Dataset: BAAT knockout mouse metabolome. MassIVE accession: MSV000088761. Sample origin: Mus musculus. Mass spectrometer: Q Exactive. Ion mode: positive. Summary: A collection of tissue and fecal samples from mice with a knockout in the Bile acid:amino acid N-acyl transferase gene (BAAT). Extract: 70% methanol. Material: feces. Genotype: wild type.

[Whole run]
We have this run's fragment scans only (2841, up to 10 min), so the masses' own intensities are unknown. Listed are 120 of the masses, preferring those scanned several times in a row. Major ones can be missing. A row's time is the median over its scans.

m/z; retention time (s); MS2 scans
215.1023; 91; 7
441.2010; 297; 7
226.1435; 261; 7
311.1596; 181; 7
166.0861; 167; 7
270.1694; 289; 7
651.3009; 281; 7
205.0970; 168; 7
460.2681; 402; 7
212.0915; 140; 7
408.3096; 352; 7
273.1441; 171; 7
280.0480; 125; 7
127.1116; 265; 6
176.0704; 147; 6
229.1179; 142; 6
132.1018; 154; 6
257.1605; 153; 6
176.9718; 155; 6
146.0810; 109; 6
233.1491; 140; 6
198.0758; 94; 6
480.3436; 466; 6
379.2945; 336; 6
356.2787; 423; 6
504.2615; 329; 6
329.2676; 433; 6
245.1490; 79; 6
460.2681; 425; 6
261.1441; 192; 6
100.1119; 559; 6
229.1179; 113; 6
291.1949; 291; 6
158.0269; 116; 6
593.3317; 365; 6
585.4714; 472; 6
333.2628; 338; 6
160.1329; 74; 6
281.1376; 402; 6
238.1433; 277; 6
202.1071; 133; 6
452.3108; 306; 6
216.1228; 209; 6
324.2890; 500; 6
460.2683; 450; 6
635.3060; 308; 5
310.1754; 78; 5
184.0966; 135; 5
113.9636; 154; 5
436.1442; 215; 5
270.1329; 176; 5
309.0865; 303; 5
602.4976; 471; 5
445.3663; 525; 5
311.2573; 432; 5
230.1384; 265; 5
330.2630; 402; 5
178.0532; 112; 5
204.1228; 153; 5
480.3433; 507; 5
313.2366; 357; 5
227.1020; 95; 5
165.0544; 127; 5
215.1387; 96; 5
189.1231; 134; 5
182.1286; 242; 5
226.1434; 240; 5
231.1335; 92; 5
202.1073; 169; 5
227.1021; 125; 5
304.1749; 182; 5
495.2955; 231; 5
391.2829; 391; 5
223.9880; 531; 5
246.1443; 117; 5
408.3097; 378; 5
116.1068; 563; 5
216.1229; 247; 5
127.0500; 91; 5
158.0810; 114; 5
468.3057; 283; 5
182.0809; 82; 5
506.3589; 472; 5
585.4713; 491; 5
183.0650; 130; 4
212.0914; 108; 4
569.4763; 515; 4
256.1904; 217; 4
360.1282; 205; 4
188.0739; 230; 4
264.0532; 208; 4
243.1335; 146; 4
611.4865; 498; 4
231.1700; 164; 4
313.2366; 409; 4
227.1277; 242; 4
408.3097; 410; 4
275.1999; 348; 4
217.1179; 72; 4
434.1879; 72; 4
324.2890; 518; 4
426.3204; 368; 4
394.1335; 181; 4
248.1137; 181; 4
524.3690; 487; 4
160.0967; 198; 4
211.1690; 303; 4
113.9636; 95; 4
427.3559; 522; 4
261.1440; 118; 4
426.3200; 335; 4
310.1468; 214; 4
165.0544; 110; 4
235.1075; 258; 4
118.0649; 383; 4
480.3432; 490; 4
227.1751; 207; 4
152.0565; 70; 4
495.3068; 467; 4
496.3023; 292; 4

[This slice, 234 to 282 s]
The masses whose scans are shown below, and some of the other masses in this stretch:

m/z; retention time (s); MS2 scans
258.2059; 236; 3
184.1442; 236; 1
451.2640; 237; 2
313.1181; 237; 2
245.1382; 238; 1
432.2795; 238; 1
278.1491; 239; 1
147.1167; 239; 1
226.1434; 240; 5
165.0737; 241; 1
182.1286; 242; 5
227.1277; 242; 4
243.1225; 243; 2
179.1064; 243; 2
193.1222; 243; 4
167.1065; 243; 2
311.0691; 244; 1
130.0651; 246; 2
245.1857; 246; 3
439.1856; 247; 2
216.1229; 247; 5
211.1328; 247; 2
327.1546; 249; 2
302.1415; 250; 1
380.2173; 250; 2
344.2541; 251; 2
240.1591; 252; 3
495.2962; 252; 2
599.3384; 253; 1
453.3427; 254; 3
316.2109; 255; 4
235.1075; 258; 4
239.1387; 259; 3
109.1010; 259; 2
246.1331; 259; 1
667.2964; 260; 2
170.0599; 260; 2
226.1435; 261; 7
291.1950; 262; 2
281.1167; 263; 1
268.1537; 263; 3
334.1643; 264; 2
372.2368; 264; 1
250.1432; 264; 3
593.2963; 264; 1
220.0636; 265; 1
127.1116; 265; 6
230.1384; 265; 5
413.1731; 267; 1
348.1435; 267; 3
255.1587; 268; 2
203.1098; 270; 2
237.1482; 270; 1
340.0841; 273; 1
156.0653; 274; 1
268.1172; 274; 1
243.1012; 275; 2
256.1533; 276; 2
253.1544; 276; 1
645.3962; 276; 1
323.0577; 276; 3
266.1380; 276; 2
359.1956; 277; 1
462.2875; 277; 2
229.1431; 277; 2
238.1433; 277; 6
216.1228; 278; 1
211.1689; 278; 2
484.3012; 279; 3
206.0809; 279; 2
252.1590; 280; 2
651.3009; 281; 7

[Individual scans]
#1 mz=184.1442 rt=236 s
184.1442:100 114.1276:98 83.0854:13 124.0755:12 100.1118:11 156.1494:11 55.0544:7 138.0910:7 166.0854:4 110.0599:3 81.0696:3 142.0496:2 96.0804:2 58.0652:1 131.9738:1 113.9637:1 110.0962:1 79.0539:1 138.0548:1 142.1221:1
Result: Ion C9H18N3O+, likely [M+H]+ of C9H17N3O; structure open. Estimated probability 0.89. Likely class: Carboxylic acids and derivatives.
Structure candidates for C9H17N3O [M+H]+, most likely first: CCCCCC1C(=O)N=C(N)N1C (in silico) 16% | not listed 84%
Peak formulas, by exact mass: 184.1442 = C9H18N3O+ (precursor) | 156.1494 = C8H18N3+ | 138.0910 = C8H12NO+ | 124.0755 = C7H10NO+ | 114.1276 = C7H16N+ | 100.1118 = C6H14N+ | 83.0854 = C6H11+ | 55.0544 = C4H7+

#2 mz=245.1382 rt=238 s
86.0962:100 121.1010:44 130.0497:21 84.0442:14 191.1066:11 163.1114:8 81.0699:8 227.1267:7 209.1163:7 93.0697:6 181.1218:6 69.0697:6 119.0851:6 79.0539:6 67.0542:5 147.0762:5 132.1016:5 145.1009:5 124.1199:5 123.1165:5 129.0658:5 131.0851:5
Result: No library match. No confident formula. Losses from the precursor: 3 H2O to 191.1066. By mass alone: 121.1010 C9H13+, 93.0697 C7H9+, 86.0962 C5H12N+, 84.0442 C4H6NO+, 81.0699 C6H9+, 79.0539 C6H7+, 69.0697 C5H9+, 67.0542 C5H7+. Commonly read as 86.0962 (leucine or isoleucine immonium), though other structures fit.

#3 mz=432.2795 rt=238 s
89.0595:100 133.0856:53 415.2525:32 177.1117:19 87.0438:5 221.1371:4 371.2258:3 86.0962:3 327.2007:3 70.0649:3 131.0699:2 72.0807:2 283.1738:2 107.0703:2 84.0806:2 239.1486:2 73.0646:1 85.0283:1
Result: [M+NH4]+ of C18H38O10, probably Nonaethylene glycol, OCCOCCOCCOCCOCCOCCOCCOCCOCCO. Estimated probability 0.88. Likely class: Organooxygen compounds.
Structure candidates for C18H38O10 [M+NH4]+, most likely first: Nonaethylene glycol, OCCOCCOCCOCCOCCOCCOCCOCCOCCO 88% | not listed 12%
Peak formulas, by exact mass: 415.2525 = C18H39O10+ | 221.1371 = C10H21O5+ | 177.1117 = C8H17O4+ | 133.0856 = C6H13O3+ | 89.0595 = C4H9O2+ | 87.0438 = C4H7O2+

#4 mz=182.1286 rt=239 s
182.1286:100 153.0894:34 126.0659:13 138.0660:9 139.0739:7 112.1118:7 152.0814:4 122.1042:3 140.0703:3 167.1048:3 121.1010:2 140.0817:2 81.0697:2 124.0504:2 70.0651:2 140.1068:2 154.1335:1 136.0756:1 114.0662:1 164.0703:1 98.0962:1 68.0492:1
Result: Ion C9H16N3O+, likely [M+H]+ of C9H15N3O; structure open. This scan alone may not settle the call. Estimated probability 0.84.
Peak formulas, by exact mass: 182.1286 = C9H16N3O+ (precursor) | 154.1335 = C8H16N3+ | 153.0894 = C7H11N3O+• | 152.0814 = C7H10N3O+ | 140.1068 = C8H14NO+ | 140.0817 = C6H10N3O+ | 139.0739 = C6H9N3O+• | 138.0660 = C6H8N3O+ | 136.0756 = C8H10NO+ | 126.0659 = C5H8N3O+ | 124.0504 = C5H6N3O+ | 112.1118 = C7H14N+ | 81.0697 = C6H9+ | 70.0651 = C4H8N+

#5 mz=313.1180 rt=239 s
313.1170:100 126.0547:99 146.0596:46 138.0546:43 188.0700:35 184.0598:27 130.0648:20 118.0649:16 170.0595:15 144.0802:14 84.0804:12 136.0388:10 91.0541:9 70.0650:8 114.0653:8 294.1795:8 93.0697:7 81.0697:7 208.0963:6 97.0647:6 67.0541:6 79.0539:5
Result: [M+H]+ of C17H16N2O4; best candidate, uncertain: Calipyridone C, Cc1cc(O)cc(=O)n1C(Cc1c[nH]c2ccccc12)C(=O)O. Estimated probability 0.51.
Structure candidates for C17H16N2O4 [M+H]+, most likely first: Calipyridone C, Cc1cc(O)cc(=O)n1C(Cc1c[nH]c2ccccc12)C(=O)O 51% | not listed 49%
Peak formulas, by exact mass: 313.1170 = C17H17N2O4+ (precursor) | 208.0963 = C11H14NO3+ | 188.0700 = C11H10NO2+ | 184.0598 = C8H10NO4+ | 170.0595 = C11H8NO+ | 146.0596 = C9H8NO+ | 144.0802 = C10H10N+ | 138.0546 = C7H8NO2+ | 136.0388 = C7H6NO2+ | 130.0648 = C9H8N+ | 126.0547 = C6H8NO2+ | 118.0649 = C8H8N+ | 97.0647 = C6H9O+ | 93.0697 = C7H9+ | 91.0541 = C7H7+ | 84.0804 = C5H10N+ | 81.0697 = C6H9+ | 79.0539 = C6H7+ | 70.0650 = C4H8N+ | 67.0541 = C5H7+

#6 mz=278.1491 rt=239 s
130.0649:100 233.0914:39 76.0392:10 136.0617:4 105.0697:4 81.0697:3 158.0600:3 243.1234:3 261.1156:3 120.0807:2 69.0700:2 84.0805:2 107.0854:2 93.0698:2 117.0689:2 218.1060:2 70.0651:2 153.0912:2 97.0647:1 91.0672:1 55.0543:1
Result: Ion C14H20N3O3+, likely [M+NH4]+ of C14H16N2O3; structure open. Estimated probability 0.76.
Peak formulas, by exact mass: 233.0914 = C12H13N2O3+ | 130.0649 = C9H8N+ | 76.0392 = C2H6NO2+

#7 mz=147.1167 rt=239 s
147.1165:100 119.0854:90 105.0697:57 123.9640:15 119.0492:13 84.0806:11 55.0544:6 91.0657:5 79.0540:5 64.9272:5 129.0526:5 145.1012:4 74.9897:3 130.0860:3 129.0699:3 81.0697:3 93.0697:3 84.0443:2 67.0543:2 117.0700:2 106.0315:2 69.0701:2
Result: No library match. No confident formula. Losses from the precursor: C2H4 to 119.0854, C3H6 to 105.0697. By mass alone: 119.0854 C9H11+, 105.0697 C8H9+, 79.0540 C6H7+, 55.0544 C4H7+.

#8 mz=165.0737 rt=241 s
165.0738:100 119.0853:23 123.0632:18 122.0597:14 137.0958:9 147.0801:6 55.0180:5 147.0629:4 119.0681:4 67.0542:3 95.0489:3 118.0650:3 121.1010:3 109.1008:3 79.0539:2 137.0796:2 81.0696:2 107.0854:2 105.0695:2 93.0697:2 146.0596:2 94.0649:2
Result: Ion formula C9H10NO2+; adduct and structure open. What was isolated is the M+1 isotope of that ion.

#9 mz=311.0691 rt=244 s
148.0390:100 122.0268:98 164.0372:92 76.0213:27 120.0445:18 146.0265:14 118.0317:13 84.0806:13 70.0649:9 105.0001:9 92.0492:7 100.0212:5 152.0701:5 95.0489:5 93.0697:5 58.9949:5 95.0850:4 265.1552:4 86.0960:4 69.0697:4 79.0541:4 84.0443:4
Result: Ion C13H15N2O5S+, likely [M+H]+ of C13H14N2O5S; structure open. Estimated probability 0.95. Likely class: Carboxylic acids and derivatives.
Peak formulas, by exact mass: 164.0372 = C5H10NO3S+ | 152.0701 = C8H10NO2+ | 148.0390 = C8H6NO2+ | 146.0265 = C5H8NO2S+ | 122.0268 = C3H8NO2S+ | 120.0445 = C7H6NO+ | 118.0317 = C4H8NOS+ | 105.0001 = C3H5O2S+ | 100.0212 = C4H6NS+ | 95.0850 = C7H11+ | 95.0489 = C6H7O+ | 93.0697 = C7H9+ | 92.0492 = C6H6N+ | 84.0806 = C5H10N+ | 79.0541 = C6H7+ | 76.0213 = C2H6NS+ | 70.0649 = C4H8N+ | 69.0697 = C5H9+ | 58.9949 = C2H3S+

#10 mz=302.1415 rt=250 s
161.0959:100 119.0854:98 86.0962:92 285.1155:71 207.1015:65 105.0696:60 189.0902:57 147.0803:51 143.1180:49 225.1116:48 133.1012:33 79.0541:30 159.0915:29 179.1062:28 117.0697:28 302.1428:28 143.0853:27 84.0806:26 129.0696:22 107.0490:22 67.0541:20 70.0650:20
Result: Ion formula C14H24NO4S+; adduct and structure open. Estimated probability 0.92.
Peak formulas, by exact mass: 302.1428 = C14H24NO4S+ (precursor) | 285.1155 = C14H21O4S+ | 225.1116 = C12H17O4+ | 207.1015 = C12H15O3+ | 189.0902 = C12H13O2+ | 179.1062 = C11H15O2+ | 161.0959 = C11H13O+ | 147.0803 = C10H11O+ | 143.0853 = C11H11+ | 133.1012 = C10H13+ | 129.0696 = C10H9+ | 119.0854 = C9H11+ | 117.0697 = C9H9+ | 107.0490 = C7H7O+ | 105.0696 = C8H9+ | 79.0541 = C6H7+ | 67.0541 = C5H7+

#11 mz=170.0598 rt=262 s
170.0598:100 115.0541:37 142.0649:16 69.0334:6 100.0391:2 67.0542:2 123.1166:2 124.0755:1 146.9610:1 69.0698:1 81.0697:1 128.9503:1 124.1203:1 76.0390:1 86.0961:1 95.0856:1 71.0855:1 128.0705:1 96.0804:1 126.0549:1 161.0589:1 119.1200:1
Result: Ion formula C11H8NO+; adduct and structure open. Estimated probability 1.00.
Structure candidates, most likely first: 2H-indeno[1,2-c]pyrrol-4-one, O=C1c2ccccc2-c2c[nH]cc21 as [M+H]+ 6% | Indoleacrylic acid, O=C(O)C=Cc1c[nH]c2ccccc12 as [M+H-H2O]+ 5% | not listed 89%
Peak formulas, by exact mass: 170.0598 = C11H8NO+ (precursor) | 142.0649 = C10H8N+ | 115.0541 = C9H7+

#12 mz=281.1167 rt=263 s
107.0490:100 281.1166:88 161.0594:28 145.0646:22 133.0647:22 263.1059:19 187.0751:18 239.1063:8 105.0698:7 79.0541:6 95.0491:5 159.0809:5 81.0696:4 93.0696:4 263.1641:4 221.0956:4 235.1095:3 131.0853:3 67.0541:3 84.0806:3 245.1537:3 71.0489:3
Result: Ion formula C18H17O3+; adduct and structure open. Estimated probability 0.99.
Peak formulas, by exact mass: 281.1166 = C18H17O3+ (precursor) | 263.1059 = C18H15O2+ | 239.1063 = C16H15O2+ | 187.0751 = C12H11O2+ | 161.0594 = C10H9O2+ | 159.0809 = C11H11O+ | 145.0646 = C10H9O+ | 133.0647 = C9H9O+ | 107.0490 = C7H7O+ | 105.0698 = C8H9+ | 95.0491 = C6H7O+ | 93.0696 = C7H9+ | 81.0696 = C6H9+ | 79.0541 = C6H7+

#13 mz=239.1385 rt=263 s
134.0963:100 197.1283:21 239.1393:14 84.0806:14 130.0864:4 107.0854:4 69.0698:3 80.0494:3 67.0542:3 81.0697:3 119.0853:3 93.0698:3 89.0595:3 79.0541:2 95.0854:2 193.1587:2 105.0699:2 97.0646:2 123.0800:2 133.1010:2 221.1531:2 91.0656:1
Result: Ion C12H19N2O3+, likely [M+H]+ of C12H18N2O3; structure open. Estimated probability 0.98. Likely class: Carboxylic acids and derivatives.
Structure candidates for C12H18N2O3 [M+H]+, most likely first: CC(=O)NC(CCCCn1cccc1)C(=O)O (in silico) 20% | not listed 80%
Peak formulas, by exact mass: 239.1393 = C12H19N2O3+ (precursor) | 197.1283 = C10H17N2O2+ | 134.0963 = C9H12N+ | 130.0864 = C6H12NO2+ | 84.0806 = C5H10N+

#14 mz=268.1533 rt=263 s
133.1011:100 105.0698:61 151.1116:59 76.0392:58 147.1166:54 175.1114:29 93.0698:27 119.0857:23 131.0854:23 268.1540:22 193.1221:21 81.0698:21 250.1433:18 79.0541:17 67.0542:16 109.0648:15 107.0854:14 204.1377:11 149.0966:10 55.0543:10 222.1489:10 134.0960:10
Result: Ion C14H22NO4+, likely [M+H]+ of C14H21NO4; structure open. Estimated probability 0.90. Likely class: Carboxylic acids and derivatives.
Structure candidates for C14H21NO4 [M+H]+, most likely first: CCC=CCC1C(=O)CCC1CC(=O)NCC(=O)O (in silico) 20% | not listed 80%
Peak formulas, by exact mass: 268.1540 = C14H22NO4+ (precursor) | 250.1433 = C14H20NO3+ | 222.1489 = C13H20NO2+ | 204.1377 = C13H18NO+ | 193.1221 = C12H17O2+ | 175.1114 = C12H15O+ | 151.1116 = C10H15O+ | 149.0966 = C10H13O+ | 147.1166 = C11H15+ | 134.0960 = C9H12N+ | 133.1011 = C10H13+ | 131.0854 = C10H11+ | 119.0857 = C9H11+ | 109.0648 = C7H9O+ | 107.0854 = C8H11+ | 105.0698 = C8H9+ | 93.0698 = C7H9+ | 81.0698 = C6H9+ | 79.0541 = C6H7+ | 76.0392 = C2H6NO2+ | 67.0542 = C5H7+ | 55.0543 = C4H7+

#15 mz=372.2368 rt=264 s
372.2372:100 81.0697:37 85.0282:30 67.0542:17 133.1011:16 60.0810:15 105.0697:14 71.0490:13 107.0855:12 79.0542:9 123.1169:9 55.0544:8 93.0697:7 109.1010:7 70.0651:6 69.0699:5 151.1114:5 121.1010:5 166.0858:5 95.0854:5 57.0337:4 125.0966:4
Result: Level 3: CAR 12:2;O2 | C19H33NO6 | [M+H]+.
Peak formulas, by exact mass: 372.2372 = C19H34NO6+ (precursor) | 166.0858 = C9H12NO2+ | 151.1114 = C10H15O+ | 133.1011 = C10H13+ | 125.0966 = C8H13O+ | 123.1169 = C9H15+ | 121.1010 = C9H13+ | 109.1010 = C8H13+ | 107.0855 = C8H11+ | 105.0697 = C8H9+ | 95.0854 = C7H11+ | 93.0697 = C7H9+ | 85.0282 = C4H5O2+ | 81.0697 = C6H9+ | 79.0542 = C6H7+ | 71.0490 = C4H7O+ | 70.0651 = C4H8N+ | 69.0699 = C5H9+ | 67.0542 = C5H7+ | 60.0810 = C3H10N+ | 57.0337 = C3H5O+ | 55.0544 = C4H7+

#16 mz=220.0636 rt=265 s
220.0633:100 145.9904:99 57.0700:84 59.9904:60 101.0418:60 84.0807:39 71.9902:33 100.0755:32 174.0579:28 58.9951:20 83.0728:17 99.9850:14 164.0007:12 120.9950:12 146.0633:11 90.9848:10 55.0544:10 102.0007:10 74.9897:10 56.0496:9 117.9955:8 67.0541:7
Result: Ion C8H14NO4S+, likely [M+H]+ of C8H13NO4S; structure open. Estimated probability 0.98.
Peak formulas, by exact mass: 220.0633 = C8H14NO4S+ (precursor) | 174.0579 = C7H12NO2S+ | 164.0007 = C4H6NO4S+ | 146.0633 = C6H12NOS+ | 145.9904 = C4H4NO3S+ | 120.9950 = C3H5O3S+ | 117.9955 = C3H4NO2S+ | 102.0007 = C3H4NOS+ | 101.0418 = C5H9S+ | 100.0755 = C5H10NO+ | 99.9850 = C3H2NOS+ | 90.9848 = C2H3O2S+ | 84.0807 = C5H10N+ | 74.9897 = C2H3OS+ | 71.9902 = C2H2NS+ | 67.0541 = C5H7+ | 59.9904 = CH2NS+ | 58.9951 = C2H3S+ | 57.0700 = C4H9+ | 56.0496 = C3H6N+ | 55.0544 = C4H7+

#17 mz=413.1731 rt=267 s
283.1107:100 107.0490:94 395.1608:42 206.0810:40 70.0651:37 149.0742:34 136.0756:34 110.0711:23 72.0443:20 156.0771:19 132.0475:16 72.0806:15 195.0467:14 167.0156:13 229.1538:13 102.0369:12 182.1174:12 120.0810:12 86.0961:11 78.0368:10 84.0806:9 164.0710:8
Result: Ion C19H29N2O6S+, likely [M+H]+ of C19H28N2O6S; structure open. Estimated probability 0.96. Likely class: Carboxylic acids and derivatives.
Structure candidates for C19H28N2O6S [M+H]+, most likely first: CC(C)(CO)C(O)C(=O)NCCC(=O)NCCSC(=O)Cc1ccc(O)cc1 (in silico) 18% | not listed 82%
Peak formulas, by exact mass: 283.1107 = C13H19N2O3S+ | 229.1538 = C11H21N2O3+ | 206.0810 = C11H12NO3+ | 195.0467 = C10H11O2S+ | 182.1174 = C10H16NO2+ | 167.0156 = C8H7O2S+ | 164.0710 = C9H10NO2+ | 149.0742 = C5H13N2OS+ | 136.0756 = C8H10NO+ | 132.0475 = C5H10NOS+ | 120.0810 = C8H10N+ | 107.0490 = C7H7O+ | 102.0369 = C4H8NS+ | 86.0961 = C5H12N+ | 84.0806 = C5H10N+ | 78.0368 = C2H8NS+ | 72.0806 = C4H10N+ | 72.0443 = C3H6NO+ | 70.0651 = C4H8N+

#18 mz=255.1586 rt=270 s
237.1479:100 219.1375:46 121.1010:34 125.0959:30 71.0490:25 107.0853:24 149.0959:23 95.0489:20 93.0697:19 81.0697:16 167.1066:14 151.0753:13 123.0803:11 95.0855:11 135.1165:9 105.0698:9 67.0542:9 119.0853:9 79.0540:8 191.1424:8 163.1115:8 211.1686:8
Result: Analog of 3-(5,6-dihydroxyheptyl)-4-methyl-2H-furan-5-one (CC1=C(CCCCC(O)C(C)O)COC1=O); mass difference +26.0157, +C2H2. So [M+H]+ of C14H22O4. The link is tentative.
Peak formulas, by exact mass: 237.1479 = C14H21O3+ | 219.1375 = C14H19O2+ | 191.1424 = C13H19O+ | 167.1066 = C10H15O2+ | 163.1115 = C11H15O+ | 151.0753 = C9H11O2+ | 149.0959 = C10H13O+ | 135.1165 = C10H15+ | 125.0959 = C8H13O+ | 123.0803 = C8H11O+ | 121.1010 = C9H13+ | 119.0853 = C9H11+ | 107.0853 = C8H11+ | 105.0698 = C8H9+ | 95.0855 = C7H11+ | 95.0489 = C6H7O+ | 93.0697 = C7H9+ | 81.0697 = C6H9+ | 79.0540 = C6H7+ | 71.0490 = C4H7O+ | 67.0542 = C5H7+

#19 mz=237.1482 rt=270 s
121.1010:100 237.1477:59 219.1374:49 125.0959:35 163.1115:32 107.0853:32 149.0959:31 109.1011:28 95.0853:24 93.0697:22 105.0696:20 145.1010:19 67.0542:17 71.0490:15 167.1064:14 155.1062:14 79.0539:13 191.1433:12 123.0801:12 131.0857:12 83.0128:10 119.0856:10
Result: Appears at about the same time as scan 18, and the two masses fit one molecule, C14H22O4, as [M+H]+ there and [M+H-H2O]+ here. The ion is then C14H21O3+.
Peak formulas, by exact mass: 237.1477 = C14H21O3+ (precursor) | 219.1374 = C14H19O2+ | 163.1115 = C11H15O+ | 155.1062 = C9H15O2+ | 149.0959 = C10H13O+ | 145.1010 = C11H13+ | 131.0857 = C10H11+ | 125.0959 = C8H13O+ | 123.0801 = C8H11O+ | 121.1010 = C9H13+ | 119.0856 = C9H11+ | 109.1011 = C8H13+ | 107.0853 = C8H11+ | 105.0696 = C8H9+ | 95.0853 = C7H11+ | 93.0697 = C7H9+ | 79.0539 = C6H7+ | 71.0490 = C4H7O+ | 67.0542 = C5H7+

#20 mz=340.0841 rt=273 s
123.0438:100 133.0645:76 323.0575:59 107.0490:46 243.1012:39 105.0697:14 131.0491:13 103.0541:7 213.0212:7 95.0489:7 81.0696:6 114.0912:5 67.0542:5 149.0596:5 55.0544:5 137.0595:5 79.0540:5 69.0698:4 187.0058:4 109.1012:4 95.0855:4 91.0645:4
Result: Ion C15H18NO6S+, likely [M+NH4]+ of C15H14O6S; structure open. Estimated probability 0.99.
Structure candidates for C15H14O6S [M+NH4]+, most likely first: O=S(=O)(O)Oc1ccc(C2COc3cc(O)ccc3C2)cc1 15% | O=S(=O)(O)Oc1cccc(C2COc3cc(O)ccc3C2)c1 (in silico) 4% | not listed 81%
Peak formulas, by exact mass: 323.0575 = C15H15O6S+ | 243.1012 = C15H15O3+ | 213.0212 = C9H9O4S+ | 187.0058 = C7H7O4S+ | 149.0596 = C9H9O2+ | 137.0595 = C8H9O2+ | 133.0645 = C9H9O+ | 131.0491 = C9H7O+ | 123.0438 = C7H7O2+ | 107.0490 = C7H7O+ | 105.0697 = C8H9+ | 103.0541 = C8H7+ | 95.0489 = C6H7O+ | 81.0696 = C6H9+ | 79.0540 = C6H7+ | 69.0698 = C5H9+ | 67.0542 = C5H7+ | 55.0544 = C4H7+

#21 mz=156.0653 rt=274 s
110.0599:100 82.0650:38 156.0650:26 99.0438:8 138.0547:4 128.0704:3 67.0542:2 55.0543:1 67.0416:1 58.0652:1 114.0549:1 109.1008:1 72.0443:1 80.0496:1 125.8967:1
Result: Level 3: related to the [M+H]+ ion of ACPD, NC1(C(=O)O)CCC(C(=O)O)C1, with -H2O (-18.0106 Da). Ion formula C7H10NO3+. Likely change: water lost: an anhydro form, or an in-source dehydration ion of the same compound. The scaffold is a hypothesis.
Peak formulas, by exact mass: 156.0650 = C7H10NO3+ (precursor) | 138.0547 = C7H8NO2+ | 128.0704 = C6H10NO2+ | 110.0599 = C6H8NO+ | 82.0650 = C5H8N+ | 80.0496 = C5H6N+ | 67.0542 = C5H7+ | 55.0543 = C4H7+

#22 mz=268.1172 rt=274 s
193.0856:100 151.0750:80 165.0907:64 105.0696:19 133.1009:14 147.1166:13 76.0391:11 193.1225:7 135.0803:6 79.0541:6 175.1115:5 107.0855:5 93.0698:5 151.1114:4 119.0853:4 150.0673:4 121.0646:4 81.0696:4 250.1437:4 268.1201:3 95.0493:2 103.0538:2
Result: [M+H]+ of C13H17NO5, probably 2-[3-(3,5-dimethoxyphenyl)propanoylamino]acetic acid, COc1cc(CCC(=O)NCC(=O)O)cc(OC)c1. Estimated probability 0.71. Likely class: Carboxylic acids and derivatives.
Structure candidates for C13H17NO5 [M+H]+, most likely first: 2-[3-(3,5-dimethoxyphenyl)propanoylamino]acetic acid, COc1cc(CCC(=O)NCC(=O)O)cc(OC)c1 71% | not listed 29%
Peak formulas, by exact mass: 268.1201 = C13H18NO5+ (precursor) | 193.1225 = C12H17O2+ | 193.0856 = C11H13O3+ | 175.1115 = C12H15O+ | 165.0907 = C10H13O2+ | 151.1114 = C10H15O+ | 151.0750 = C9H11O2+ | 147.1166 = C11H15+ | 135.0803 = C9H11O+ | 133.1009 = C10H13+ | 119.0853 = C9H11+ | 107.0855 = C8H11+ | 105.0696 = C8H9+ | 93.0698 = C7H9+ | 79.0541 = C6H7+ | 76.0391 = C2H6NO2+

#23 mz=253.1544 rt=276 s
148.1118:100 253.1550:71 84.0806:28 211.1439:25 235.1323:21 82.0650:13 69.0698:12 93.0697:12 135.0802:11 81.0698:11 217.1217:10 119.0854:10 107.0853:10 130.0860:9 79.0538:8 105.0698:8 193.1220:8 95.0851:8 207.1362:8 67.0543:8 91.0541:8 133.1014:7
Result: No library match. Candidate ion formulas, none certain: C13H21N2O3+, score 0.30. Losses from the precursor: C2H2O to 211.1439. By mass alone: 148.1118 C10H14N+, 135.0802 C9H11O+, 133.1014 C10H13+, 130.0860 C6H12NO2+, 119.0854 C9H11+, 107.0853 C8H11+, 105.0698 C8H9+, 95.0851 C7H11+, 93.0697 C7H9+, 91.0541 C7H7+, 84.0806 C5H10N+, 82.0650 C5H8N+, 81.0698 C6H9+, 79.0538 C6H7+, 69.0698 C5H9+, 67.0543 C5H7+. Commonly read as 84.0806 (lysine or pipecolate immonium), though other structures fit.

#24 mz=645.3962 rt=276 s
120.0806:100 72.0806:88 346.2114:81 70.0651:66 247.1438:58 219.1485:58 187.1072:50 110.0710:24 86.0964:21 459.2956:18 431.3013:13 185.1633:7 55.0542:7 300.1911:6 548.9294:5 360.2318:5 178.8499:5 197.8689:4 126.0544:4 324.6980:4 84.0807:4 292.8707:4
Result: Ion C33H53N6O7+, likely [M+H]+ of C33H52N6O7; structure open. Estimated probability 0.99. Likely class: Polypeptides.
Peak formulas, by exact mass: 459.2956 = C25H39N4O4+ | 431.3013 = C24H39N4O3+ | 360.2318 = C25H30NO+ | 346.2114 = C19H28N3O3+ | 300.1911 = C14H26N3O4+ | 247.1438 = C14H19N2O2+ | 219.1485 = C13H19N2O+ | 187.1072 = C8H15N2O3+ | 126.0544 = C6H8NO2+ | 120.0806 = C8H10N+ | 110.0710 = C5H8N3+ | 86.0964 = C5H12N+ | 84.0807 = C5H10N+ | 72.0806 = C4H10N+ | 70.0651 = C4H8N+ | 55.0542 = C4H7+

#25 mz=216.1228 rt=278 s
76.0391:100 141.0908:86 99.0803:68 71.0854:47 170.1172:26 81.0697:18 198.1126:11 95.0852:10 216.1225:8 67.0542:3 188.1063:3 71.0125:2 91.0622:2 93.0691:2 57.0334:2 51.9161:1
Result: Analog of 3-oxo-C8-homoserine lactone (CCCCCC(=O)CC(=O)NC1CCOC1=O); mass difference -26.0157, -C2H2. Likely C10H17NO4, observed as [M+H]+. The formula is firmer than the structure.
Peak formulas, by exact mass: 216.1225 = C10H18NO4+ (precursor) | 198.1126 = C10H16NO3+ | 170.1172 = C9H16NO2+ | 141.0908 = C8H13O2+ | 99.0803 = C6H11O+ | 95.0852 = C7H11+ | 76.0391 = C2H6NO2+ | 71.0854 = C5H11+ | 71.0125 = C3H3O2+ | 67.0542 = C5H7+

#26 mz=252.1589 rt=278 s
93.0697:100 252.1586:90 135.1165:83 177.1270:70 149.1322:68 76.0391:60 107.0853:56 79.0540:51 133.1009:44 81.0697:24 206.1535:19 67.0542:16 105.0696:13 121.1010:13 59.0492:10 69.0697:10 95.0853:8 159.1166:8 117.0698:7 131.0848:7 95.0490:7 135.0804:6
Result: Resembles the [M+H-H2O]+ spectrum of Dihydrojasmonic Acid (CCCCCC1C(=O)CCC1CC(=O)O, m/z 195.1380); the precursor differs by +C2H3NO. That gives C14H22NO3+. Likely change: a glycine residue added. Treat the relationship as a lead only.
Peak formulas, by exact mass: 252.1586 = C14H22NO3+ (precursor) | 206.1535 = C13H20NO+ | 177.1270 = C12H17O+ | 159.1166 = C12H15+ | 149.1322 = C11H17+ | 135.1165 = C10H15+ | 135.0804 = C9H11O+ | 133.1009 = C10H13+ | 131.0848 = C10H11+ | 121.1010 = C9H13+ | 117.0698 = C9H9+ | 107.0853 = C8H11+ | 105.0696 = C8H9+ | 95.0853 = C7H11+ | 95.0490 = C6H7O+ | 93.0697 = C7H9+ | 81.0697 = C6H9+ | 79.0540 = C6H7+ | 69.0697 = C5H9+ | 67.0542 = C5H7+

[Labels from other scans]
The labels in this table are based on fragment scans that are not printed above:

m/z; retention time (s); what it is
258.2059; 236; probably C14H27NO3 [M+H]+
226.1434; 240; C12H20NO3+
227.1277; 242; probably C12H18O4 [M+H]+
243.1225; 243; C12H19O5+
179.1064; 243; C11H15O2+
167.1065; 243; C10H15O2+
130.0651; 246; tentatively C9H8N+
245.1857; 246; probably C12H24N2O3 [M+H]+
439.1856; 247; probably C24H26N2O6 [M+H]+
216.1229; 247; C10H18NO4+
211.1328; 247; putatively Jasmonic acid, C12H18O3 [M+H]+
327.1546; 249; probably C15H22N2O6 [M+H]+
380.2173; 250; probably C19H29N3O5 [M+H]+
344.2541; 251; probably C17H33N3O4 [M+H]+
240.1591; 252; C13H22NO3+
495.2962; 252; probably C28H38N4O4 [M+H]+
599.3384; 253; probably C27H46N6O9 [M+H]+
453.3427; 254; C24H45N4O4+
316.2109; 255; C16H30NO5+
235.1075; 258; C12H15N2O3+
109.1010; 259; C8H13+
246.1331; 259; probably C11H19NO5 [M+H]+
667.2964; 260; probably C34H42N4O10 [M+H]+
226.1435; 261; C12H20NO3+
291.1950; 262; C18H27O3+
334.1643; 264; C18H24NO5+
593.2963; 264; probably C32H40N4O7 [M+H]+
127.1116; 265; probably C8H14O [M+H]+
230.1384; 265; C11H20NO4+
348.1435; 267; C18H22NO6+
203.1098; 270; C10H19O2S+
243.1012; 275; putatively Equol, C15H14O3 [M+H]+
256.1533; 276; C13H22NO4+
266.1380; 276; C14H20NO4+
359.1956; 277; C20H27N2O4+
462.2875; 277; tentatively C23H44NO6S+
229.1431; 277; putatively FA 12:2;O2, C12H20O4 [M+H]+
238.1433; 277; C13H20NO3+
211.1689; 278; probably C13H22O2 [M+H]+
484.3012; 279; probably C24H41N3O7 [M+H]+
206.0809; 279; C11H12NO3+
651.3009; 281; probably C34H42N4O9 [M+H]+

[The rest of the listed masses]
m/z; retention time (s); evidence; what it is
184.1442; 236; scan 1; probably C9H17N3O [M+H]+
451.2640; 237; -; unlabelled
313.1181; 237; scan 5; tentatively Calipyridone C, C17H16N2O4 [M+H]+
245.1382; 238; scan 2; unlabelled
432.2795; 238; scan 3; likely Nonaethylene glycol, C18H38O10 [M+NH4]+, usually a lab contaminant
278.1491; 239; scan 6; probably C14H16N2O3 [M+NH4]+
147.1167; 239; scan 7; unlabelled
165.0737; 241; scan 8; perhaps an isotope peak of C9H10NO2+
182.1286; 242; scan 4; probably C9H15N3O [M+H]+
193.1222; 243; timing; probably [M+H-H2O]+ of the molecule that gives 211.1328 (putatively Jasmonic acid)
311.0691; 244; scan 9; probably C13H14N2O5S [M+H]+
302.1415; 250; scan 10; C14H24NO4S+
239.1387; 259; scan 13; probably C12H18N2O3 [M+H]+
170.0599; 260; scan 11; C11H8NO+
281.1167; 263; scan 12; C18H17O3+
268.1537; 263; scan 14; probably C14H21NO4 [M+H]+
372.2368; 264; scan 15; CAR 12:2;O2, C19H33NO6 [M+H]+
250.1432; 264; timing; probably [M+H-H2O]+ of the molecule that gives 268.1537 (C14H21NO4)
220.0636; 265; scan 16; probably C8H13NO4S [M+H]+
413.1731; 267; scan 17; probably C19H28N2O6S [M+H]+
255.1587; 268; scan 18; probably C14H22O4 [M+H]+
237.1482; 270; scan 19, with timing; probably [M+H-H2O]+ of the molecule that gives 255.1587 (C14H22O4)
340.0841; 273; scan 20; probably C15H14O6S [M+NH4]+
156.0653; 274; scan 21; C7H10NO3+
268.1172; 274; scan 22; likely 2-[3-(3,5-dimethoxyphenyl)propanoylamino]acetic acid, C13H17NO5 [M+H]+
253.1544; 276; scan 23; unlabelled
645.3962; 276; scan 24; probably C33H52N6O7 [M+H]+
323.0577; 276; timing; probably [M+H]+ of the molecule that gives 340.0841 (C15H14O6S)
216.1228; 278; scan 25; probably C10H17NO4 [M+H]+
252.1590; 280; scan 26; C14H22NO3+

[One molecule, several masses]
- At 247 s, 2 masses probably come from one molecule, putatively Jasmonic acid (C12H18O3): 211.1328 [M+H]+ and 193.1222 [M+H-H2O]+.
- At 263 s, 2 masses probably come from one molecule, C14H21NO4: 268.1537 [M+H]+ and 250.1432 [M+H-H2O]+.
- At 268 s, 2 masses probably come from one molecule, C14H22O4: 255.1587 [M+H]+ and 237.1482 [M+H-H2O]+.
- At 273 s, 2 masses probably come from one molecule, C15H14O6S: 340.0841 [M+NH4]+ and 323.0577 [M+H]+.